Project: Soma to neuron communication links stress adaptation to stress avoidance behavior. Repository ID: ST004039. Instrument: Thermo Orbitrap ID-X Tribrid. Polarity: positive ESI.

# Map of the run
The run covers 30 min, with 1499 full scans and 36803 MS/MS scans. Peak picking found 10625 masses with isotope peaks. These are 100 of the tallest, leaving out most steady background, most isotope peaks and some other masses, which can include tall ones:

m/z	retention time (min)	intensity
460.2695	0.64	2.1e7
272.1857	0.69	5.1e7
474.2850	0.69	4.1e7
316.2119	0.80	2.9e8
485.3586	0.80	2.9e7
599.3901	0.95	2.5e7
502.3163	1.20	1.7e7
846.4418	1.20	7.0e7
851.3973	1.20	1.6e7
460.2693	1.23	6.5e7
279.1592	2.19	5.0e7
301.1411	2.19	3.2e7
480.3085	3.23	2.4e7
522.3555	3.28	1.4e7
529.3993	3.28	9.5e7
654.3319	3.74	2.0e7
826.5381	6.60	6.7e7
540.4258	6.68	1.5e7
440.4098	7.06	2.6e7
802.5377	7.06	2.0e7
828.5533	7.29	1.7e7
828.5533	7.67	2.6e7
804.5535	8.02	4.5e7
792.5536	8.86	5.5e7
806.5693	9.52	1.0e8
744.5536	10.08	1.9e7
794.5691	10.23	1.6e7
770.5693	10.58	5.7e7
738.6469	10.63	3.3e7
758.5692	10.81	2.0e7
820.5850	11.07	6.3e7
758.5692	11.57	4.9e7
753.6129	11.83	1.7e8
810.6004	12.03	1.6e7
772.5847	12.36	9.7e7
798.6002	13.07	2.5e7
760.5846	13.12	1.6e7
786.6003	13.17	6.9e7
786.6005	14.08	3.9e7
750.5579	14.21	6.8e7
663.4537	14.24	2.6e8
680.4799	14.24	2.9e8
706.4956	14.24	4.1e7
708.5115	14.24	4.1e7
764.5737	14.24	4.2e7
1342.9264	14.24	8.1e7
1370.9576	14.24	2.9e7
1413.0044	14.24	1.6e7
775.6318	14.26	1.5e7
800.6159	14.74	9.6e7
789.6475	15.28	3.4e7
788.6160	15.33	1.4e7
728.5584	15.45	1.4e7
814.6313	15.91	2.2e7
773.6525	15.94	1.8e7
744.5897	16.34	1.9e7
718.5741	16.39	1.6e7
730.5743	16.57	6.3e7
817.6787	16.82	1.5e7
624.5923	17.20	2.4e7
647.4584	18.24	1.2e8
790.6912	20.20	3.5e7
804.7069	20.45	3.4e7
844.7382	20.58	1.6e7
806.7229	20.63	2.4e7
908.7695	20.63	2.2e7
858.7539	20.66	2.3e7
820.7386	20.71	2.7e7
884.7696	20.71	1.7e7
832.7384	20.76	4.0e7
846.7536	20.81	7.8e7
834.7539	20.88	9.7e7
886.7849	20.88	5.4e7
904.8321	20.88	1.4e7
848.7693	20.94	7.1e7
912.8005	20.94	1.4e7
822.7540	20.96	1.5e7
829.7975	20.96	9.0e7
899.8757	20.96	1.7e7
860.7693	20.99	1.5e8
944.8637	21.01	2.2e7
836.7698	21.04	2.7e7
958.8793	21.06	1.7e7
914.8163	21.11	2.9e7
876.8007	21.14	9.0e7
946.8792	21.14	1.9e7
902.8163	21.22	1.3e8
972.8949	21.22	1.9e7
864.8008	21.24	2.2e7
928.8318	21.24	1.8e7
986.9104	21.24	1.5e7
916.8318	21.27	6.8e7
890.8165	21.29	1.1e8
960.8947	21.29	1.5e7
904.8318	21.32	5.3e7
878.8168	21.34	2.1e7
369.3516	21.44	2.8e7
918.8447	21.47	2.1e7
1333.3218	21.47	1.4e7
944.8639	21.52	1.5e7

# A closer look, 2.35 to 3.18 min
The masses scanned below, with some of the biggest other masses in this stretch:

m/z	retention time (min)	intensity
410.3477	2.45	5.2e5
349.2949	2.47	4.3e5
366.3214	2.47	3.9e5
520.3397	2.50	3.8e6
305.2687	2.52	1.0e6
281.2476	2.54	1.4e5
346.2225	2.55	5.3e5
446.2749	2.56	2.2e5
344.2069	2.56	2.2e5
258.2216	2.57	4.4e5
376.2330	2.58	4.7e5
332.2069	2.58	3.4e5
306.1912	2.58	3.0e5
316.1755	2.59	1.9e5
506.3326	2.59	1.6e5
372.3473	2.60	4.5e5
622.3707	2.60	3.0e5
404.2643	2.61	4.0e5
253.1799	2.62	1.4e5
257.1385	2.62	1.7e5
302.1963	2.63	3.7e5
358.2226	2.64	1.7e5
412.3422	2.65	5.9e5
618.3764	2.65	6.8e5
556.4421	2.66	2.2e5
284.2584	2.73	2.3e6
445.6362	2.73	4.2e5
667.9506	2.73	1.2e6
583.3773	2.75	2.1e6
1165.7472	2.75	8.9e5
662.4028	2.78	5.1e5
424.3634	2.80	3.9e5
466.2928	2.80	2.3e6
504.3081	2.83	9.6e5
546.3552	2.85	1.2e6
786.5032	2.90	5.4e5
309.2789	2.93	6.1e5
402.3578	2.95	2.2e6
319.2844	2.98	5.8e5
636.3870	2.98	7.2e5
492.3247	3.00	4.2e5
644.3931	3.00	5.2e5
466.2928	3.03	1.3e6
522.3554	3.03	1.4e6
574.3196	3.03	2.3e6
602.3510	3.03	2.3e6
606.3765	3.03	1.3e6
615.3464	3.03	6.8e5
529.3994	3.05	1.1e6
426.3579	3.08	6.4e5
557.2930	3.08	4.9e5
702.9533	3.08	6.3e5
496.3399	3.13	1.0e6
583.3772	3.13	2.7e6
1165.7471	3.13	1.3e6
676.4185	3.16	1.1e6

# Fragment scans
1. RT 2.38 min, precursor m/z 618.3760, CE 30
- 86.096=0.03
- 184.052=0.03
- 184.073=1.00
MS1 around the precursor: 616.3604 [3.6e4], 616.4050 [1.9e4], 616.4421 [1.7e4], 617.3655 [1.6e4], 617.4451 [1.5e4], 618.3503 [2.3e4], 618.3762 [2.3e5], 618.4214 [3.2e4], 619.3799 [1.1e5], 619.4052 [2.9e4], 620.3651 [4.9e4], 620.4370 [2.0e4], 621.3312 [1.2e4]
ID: Best ion formula, uncertain: C31H57NO9P+. (p = 0.63).
Fragment ions:
  184.073: C5H15NO4P+

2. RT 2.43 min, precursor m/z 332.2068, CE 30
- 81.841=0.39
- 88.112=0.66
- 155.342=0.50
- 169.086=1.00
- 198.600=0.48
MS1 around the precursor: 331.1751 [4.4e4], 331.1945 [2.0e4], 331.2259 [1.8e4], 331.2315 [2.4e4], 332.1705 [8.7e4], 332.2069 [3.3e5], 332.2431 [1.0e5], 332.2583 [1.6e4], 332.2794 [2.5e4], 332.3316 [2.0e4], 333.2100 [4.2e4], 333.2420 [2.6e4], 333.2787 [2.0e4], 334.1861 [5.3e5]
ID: Best ion formula, uncertain: C16H30NO6+. A better scan would help confirm this. (p = 0.78).
Fragment ions:
  88.112: C5H14N+
  169.086: C9H13O3+ (C7H17NO3 lost)

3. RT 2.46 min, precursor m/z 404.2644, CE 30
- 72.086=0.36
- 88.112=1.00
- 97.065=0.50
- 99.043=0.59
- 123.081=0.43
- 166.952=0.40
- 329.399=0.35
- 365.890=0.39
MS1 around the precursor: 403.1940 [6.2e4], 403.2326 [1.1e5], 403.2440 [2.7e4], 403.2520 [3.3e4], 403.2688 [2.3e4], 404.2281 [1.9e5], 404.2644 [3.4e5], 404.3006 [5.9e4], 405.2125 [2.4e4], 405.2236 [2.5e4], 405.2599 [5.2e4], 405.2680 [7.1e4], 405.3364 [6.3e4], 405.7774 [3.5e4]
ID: Best ion formula, uncertain: C20H38NO7+. A better scan would help confirm this. (p = 0.77).
Fragment ions:
  88.112: C5H14N+
  97.065: C6H9O+
  99.043: C5H7O2+
  123.081: C8H11O+

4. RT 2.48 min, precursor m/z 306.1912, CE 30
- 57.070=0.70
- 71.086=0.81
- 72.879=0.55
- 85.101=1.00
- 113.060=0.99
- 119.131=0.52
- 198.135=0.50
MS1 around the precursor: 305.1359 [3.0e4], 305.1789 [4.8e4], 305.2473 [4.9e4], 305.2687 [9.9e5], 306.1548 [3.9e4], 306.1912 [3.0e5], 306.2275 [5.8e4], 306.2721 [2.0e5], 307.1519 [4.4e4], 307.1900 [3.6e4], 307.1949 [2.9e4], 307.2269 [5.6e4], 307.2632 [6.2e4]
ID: Best ion formula, uncertain: C14H28NO6+. (p = 0.76) The spectrum may be mixed.
Fragment ions:
  57.070: C4H9+
  71.086: C5H11+
  85.101: C6H13+
  113.060: C6H9O2+ (C8H19NO4 lost)

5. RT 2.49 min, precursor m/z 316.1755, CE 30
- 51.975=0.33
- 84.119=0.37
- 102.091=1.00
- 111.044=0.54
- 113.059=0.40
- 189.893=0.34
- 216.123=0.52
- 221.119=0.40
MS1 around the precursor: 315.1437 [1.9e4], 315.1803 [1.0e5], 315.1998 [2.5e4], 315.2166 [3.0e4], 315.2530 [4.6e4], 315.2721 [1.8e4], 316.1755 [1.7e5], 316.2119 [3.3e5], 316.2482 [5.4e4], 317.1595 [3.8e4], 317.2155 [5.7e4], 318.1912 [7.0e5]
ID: Best ion formula, uncertain: C15H26NO6+. A better scan would help confirm this. (p = 0.90) The spectrum may be mixed.
Fragment ions:
  102.091: C5H12NO+
  111.044: C6H7O2+
  113.059: C6H9O2+
  216.123: C10H18NO4+ (C5H8O2 lost)

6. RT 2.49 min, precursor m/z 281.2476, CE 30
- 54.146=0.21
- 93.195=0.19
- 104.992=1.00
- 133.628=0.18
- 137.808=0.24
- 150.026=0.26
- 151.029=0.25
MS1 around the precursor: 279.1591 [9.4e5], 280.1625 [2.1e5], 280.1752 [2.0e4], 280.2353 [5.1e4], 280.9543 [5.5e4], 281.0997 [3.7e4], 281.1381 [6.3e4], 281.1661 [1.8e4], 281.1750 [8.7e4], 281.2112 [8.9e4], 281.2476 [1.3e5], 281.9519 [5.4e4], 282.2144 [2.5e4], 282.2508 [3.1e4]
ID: Best ion formula, uncertain: C18H33O2+. A better scan would help confirm this. Much of the strong signal is not assigned to this ion. The spectrum may be mixed.

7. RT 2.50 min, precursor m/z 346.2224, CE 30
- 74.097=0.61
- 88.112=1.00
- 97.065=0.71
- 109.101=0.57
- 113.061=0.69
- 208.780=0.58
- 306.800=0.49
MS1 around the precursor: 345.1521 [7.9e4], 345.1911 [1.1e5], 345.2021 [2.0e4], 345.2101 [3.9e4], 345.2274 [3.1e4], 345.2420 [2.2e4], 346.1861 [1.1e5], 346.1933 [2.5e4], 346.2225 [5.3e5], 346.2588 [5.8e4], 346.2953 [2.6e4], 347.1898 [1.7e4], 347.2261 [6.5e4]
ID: Best ion formula, uncertain: C17H32NO6+. A better scan would help confirm this. (p = 0.89).
Fragment ions:
  74.097: C4H12N+
  88.112: C5H14N+
  97.065: C6H9O+
  109.101: C8H13+

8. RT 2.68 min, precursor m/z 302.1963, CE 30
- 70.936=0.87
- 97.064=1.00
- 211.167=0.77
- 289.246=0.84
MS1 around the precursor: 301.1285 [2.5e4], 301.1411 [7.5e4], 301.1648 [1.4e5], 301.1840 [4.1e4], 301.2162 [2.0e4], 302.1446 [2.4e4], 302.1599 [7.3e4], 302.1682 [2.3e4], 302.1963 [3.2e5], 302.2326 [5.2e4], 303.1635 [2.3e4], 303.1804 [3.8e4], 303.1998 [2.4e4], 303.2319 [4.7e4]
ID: The ion is C15H28NO5+. A better scan would help confirm this. Much of the strong signal is not assigned to this ion.

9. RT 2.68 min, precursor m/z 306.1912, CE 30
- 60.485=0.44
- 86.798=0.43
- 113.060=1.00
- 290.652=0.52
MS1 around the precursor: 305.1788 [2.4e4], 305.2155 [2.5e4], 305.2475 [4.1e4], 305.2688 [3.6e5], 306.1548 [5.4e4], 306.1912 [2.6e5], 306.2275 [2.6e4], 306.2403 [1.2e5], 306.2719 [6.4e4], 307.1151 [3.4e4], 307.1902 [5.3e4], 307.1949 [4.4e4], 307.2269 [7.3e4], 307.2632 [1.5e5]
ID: Best ion formula, uncertain: C14H28NO6+. A better scan would help confirm this. The spectrum may be mixed.

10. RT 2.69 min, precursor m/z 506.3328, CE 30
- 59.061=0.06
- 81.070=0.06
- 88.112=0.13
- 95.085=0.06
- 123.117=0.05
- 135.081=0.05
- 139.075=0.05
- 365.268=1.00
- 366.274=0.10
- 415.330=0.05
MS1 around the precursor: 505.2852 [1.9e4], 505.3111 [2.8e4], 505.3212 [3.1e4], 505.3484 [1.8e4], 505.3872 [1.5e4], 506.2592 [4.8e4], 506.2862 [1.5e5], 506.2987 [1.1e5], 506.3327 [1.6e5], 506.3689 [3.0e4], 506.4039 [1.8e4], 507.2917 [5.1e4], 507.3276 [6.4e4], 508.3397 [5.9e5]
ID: By mass alone: 139.075 C8H11O2+, 88.112 C5H14N+, 81.070 C6H9+, 59.061 C2H7N2+. No confident formula. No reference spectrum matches. The spectrum may be mixed.

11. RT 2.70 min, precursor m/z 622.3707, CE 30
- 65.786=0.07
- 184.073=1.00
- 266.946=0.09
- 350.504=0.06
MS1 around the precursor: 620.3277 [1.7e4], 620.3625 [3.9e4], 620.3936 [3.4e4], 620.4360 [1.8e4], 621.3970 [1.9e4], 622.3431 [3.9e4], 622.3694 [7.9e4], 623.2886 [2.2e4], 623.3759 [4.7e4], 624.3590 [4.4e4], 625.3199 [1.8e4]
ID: A weak lead: PC 22:2;O2, C30H56NO10P, [M+H]+. A better scan would help confirm this. (p = 0.67).
Fragment ions:
  184.073: C5H15NO4P+

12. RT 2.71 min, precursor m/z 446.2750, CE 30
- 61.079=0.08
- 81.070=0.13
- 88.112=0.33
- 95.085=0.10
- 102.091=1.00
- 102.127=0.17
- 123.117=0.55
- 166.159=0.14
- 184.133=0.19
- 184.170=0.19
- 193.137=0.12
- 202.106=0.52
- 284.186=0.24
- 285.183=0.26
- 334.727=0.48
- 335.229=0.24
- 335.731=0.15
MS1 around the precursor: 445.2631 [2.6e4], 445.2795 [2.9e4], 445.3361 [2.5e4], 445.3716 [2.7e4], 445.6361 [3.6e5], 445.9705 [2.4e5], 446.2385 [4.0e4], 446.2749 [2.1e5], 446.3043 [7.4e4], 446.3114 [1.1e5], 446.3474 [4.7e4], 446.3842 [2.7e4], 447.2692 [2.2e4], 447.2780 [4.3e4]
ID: By mass alone: 166.159 C11H20N+, 123.117 C9H15+, 102.127 C6H16N+, 102.091 C5H12NO+, 88.112 C5H14N+, 81.070 C6H9+. No confident formula. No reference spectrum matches. The spectrum may be mixed.

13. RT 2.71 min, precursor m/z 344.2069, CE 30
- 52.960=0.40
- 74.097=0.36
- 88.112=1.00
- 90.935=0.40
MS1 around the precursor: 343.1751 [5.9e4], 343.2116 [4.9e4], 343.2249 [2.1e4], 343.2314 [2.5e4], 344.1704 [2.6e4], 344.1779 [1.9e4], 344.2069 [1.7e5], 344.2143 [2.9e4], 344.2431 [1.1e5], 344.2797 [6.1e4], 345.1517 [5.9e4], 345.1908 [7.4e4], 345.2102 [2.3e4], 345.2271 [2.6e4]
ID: Best ion formula, uncertain: C17H30NO6+. Another ion of the same compound would help confirm this. (p = 0.78) The spectrum may be mixed.
Fragment ions:
  74.097: C4H12N+
  88.112: C5H14N+

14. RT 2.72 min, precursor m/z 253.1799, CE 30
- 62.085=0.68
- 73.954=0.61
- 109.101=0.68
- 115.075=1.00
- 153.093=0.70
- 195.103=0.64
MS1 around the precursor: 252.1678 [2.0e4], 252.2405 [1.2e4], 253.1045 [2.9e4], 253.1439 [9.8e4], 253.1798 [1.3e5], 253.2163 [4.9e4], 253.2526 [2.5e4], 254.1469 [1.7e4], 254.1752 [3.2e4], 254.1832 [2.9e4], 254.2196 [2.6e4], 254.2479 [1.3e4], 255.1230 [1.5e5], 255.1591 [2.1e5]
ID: The ion is C15H25O3+. A better scan would help confirm this. The spectrum may be mixed.

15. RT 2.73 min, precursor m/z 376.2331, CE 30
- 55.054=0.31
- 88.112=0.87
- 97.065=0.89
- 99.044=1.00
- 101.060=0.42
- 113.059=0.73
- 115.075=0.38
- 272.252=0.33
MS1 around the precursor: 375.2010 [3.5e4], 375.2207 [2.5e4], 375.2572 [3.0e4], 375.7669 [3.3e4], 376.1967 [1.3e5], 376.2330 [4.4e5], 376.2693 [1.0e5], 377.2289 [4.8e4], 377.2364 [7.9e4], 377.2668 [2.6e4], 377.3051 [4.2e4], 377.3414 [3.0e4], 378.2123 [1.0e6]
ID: The ion is C18H34NO7+. A better scan would help confirm this. (p = 0.91).
Fragment ions:
  55.054: C4H7+
  88.112: C5H14N+
  97.065: C6H9O+
  99.044: C5H7O2+
  101.060: C5H9O2+
  113.059: C6H9O2+
  115.075: C6H11O2+

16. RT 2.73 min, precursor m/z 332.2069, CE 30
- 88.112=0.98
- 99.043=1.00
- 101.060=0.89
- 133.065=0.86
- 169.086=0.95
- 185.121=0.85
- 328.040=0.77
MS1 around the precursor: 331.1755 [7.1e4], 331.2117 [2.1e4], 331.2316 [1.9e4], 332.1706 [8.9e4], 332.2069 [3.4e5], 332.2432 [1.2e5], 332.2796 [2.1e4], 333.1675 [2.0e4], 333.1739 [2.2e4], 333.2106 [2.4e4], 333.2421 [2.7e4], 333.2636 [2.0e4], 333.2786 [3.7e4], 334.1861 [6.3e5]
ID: Best ion formula, uncertain: C16H30NO6+. A better scan would help confirm this. (p = 0.89).
Fragment ions:
  88.112: C5H14N+
  99.043: C5H7O2+
  101.060: C5H9O2+
  133.065: C9H9O+
  169.086: C9H13O3+ (C7H17NO3 lost)

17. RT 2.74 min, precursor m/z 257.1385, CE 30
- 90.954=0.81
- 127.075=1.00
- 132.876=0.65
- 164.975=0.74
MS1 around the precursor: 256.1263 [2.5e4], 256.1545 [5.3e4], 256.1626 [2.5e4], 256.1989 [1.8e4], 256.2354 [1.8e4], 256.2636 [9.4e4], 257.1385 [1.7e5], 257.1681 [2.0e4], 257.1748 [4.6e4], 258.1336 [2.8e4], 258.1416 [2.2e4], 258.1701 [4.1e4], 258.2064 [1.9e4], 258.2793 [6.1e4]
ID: The ion is C13H21O5+. Another ion of the same compound would help confirm this. Much of the strong signal is not assigned to this ion.

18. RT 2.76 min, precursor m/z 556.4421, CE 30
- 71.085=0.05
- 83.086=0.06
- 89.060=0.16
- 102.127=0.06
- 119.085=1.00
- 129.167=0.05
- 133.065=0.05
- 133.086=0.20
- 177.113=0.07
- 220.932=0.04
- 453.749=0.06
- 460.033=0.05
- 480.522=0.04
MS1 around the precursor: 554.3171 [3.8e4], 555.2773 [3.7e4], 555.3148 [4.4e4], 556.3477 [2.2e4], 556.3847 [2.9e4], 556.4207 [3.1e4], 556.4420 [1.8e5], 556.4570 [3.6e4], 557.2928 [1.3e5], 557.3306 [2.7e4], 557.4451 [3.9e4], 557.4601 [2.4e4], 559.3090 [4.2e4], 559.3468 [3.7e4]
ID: [M+NH4]+ of C28H58O9; probably Octaethylene glycol monododecyl ether, CCCCCCCCCCCCOCCOCCOCCOCCOCCOCCOCCOCCO or a near isomer. (p = 0.76).
Fragment ions:
  71.085: C5H11+
  83.086: C6H11+
  89.060: C4H9O2+
  119.085: C9H11+
  133.065: C9H9O+
  133.086: C6H13O3+

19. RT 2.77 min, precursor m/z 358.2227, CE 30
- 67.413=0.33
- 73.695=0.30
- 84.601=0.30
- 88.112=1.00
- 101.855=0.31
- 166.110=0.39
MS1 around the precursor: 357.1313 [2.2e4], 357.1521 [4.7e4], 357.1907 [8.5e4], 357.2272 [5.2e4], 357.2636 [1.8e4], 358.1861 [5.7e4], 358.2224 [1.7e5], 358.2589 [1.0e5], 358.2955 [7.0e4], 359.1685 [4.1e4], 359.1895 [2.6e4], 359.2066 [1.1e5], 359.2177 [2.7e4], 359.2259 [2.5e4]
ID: Best ion formula, uncertain: C18H32NO6+. Another ion of the same compound would help confirm this. Much of the strong signal is not assigned to this ion. The spectrum may be mixed.

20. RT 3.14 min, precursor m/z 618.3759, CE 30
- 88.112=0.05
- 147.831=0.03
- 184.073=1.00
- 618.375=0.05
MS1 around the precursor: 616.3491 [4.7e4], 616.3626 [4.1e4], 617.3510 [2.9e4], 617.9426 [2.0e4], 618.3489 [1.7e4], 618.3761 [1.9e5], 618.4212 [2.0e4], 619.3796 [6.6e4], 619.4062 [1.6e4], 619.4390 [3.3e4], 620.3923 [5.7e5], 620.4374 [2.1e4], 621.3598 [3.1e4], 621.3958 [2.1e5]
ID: Best ion formula, uncertain: C31H57NO9P+. Another ion of the same compound would help confirm this. (p = 0.80).
Fragment ions:
  88.112: C5H14N+
  184.073: C5H15NO4P+
  618.375: C31H57NO9P+ (precursor)

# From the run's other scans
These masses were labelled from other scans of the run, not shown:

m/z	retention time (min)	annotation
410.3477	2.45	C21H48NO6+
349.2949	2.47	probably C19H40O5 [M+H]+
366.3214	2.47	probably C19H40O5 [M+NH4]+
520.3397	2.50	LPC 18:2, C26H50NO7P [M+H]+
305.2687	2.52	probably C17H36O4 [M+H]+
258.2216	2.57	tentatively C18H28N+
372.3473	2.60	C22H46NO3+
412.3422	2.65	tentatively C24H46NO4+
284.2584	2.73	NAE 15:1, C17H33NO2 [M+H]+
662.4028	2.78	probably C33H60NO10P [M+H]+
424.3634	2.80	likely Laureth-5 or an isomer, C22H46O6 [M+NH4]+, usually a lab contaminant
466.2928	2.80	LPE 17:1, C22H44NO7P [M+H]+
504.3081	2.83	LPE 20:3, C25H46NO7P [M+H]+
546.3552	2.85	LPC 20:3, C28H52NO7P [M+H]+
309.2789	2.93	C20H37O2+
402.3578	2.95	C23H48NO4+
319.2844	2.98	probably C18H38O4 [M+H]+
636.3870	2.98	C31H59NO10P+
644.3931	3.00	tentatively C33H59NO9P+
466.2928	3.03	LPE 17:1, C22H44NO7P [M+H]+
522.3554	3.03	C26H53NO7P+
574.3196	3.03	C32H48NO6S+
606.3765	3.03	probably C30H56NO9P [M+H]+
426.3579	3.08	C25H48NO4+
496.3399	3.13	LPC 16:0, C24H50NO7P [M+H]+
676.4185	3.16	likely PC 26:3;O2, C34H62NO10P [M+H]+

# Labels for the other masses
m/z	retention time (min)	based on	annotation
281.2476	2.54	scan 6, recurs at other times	tentatively C18H33O2+ (the spectrum may be mixed) (perhaps background, or a peak's tail)
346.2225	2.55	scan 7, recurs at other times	tentatively C17H32NO6+ (perhaps background, or a peak's tail)
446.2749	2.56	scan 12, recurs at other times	unlabelled (perhaps background, or a peak's tail)
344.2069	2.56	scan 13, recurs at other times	tentatively C17H30NO6+ (the spectrum may be mixed) (perhaps background, or a peak's tail)
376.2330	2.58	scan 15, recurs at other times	probably C18H34NO7+ (perhaps background, or a peak's tail)
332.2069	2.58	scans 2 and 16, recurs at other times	tentatively C16H30NO6+ (perhaps background, or a peak's tail)
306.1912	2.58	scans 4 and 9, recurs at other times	tentatively C14H28NO6+ (the spectrum may be mixed) (perhaps background, or a peak's tail)
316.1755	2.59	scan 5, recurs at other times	tentatively C15H26NO6+ (the spectrum may be mixed) (perhaps background, or a peak's tail)
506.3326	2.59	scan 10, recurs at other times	unlabelled (perhaps background, or a peak's tail)
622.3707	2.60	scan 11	tentatively PC 22:2;O2, C30H56NO10P [M+H]+
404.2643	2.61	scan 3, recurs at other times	tentatively C20H38NO7+ (perhaps background, or a peak's tail)
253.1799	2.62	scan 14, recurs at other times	probably C15H25O3+ (the spectrum may be mixed) (perhaps background, or a peak's tail)
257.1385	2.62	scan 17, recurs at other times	probably C13H21O5+ (the spectrum may be mixed) (perhaps background, or a peak's tail)
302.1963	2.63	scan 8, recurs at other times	probably C15H28NO5+ (the spectrum may be mixed) (perhaps background, or a peak's tail)
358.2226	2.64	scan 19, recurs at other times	tentatively C18H32NO6+ (the spectrum may be mixed) (perhaps background, or a peak's tail)
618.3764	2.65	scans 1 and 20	tentatively C31H57NO9P+
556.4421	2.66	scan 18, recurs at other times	likely Octaethylene glycol monododecyl ether or an isomer, C28H58O9 [M+NH4]+, usually a lab contaminant (perhaps background, or a peak's tail)
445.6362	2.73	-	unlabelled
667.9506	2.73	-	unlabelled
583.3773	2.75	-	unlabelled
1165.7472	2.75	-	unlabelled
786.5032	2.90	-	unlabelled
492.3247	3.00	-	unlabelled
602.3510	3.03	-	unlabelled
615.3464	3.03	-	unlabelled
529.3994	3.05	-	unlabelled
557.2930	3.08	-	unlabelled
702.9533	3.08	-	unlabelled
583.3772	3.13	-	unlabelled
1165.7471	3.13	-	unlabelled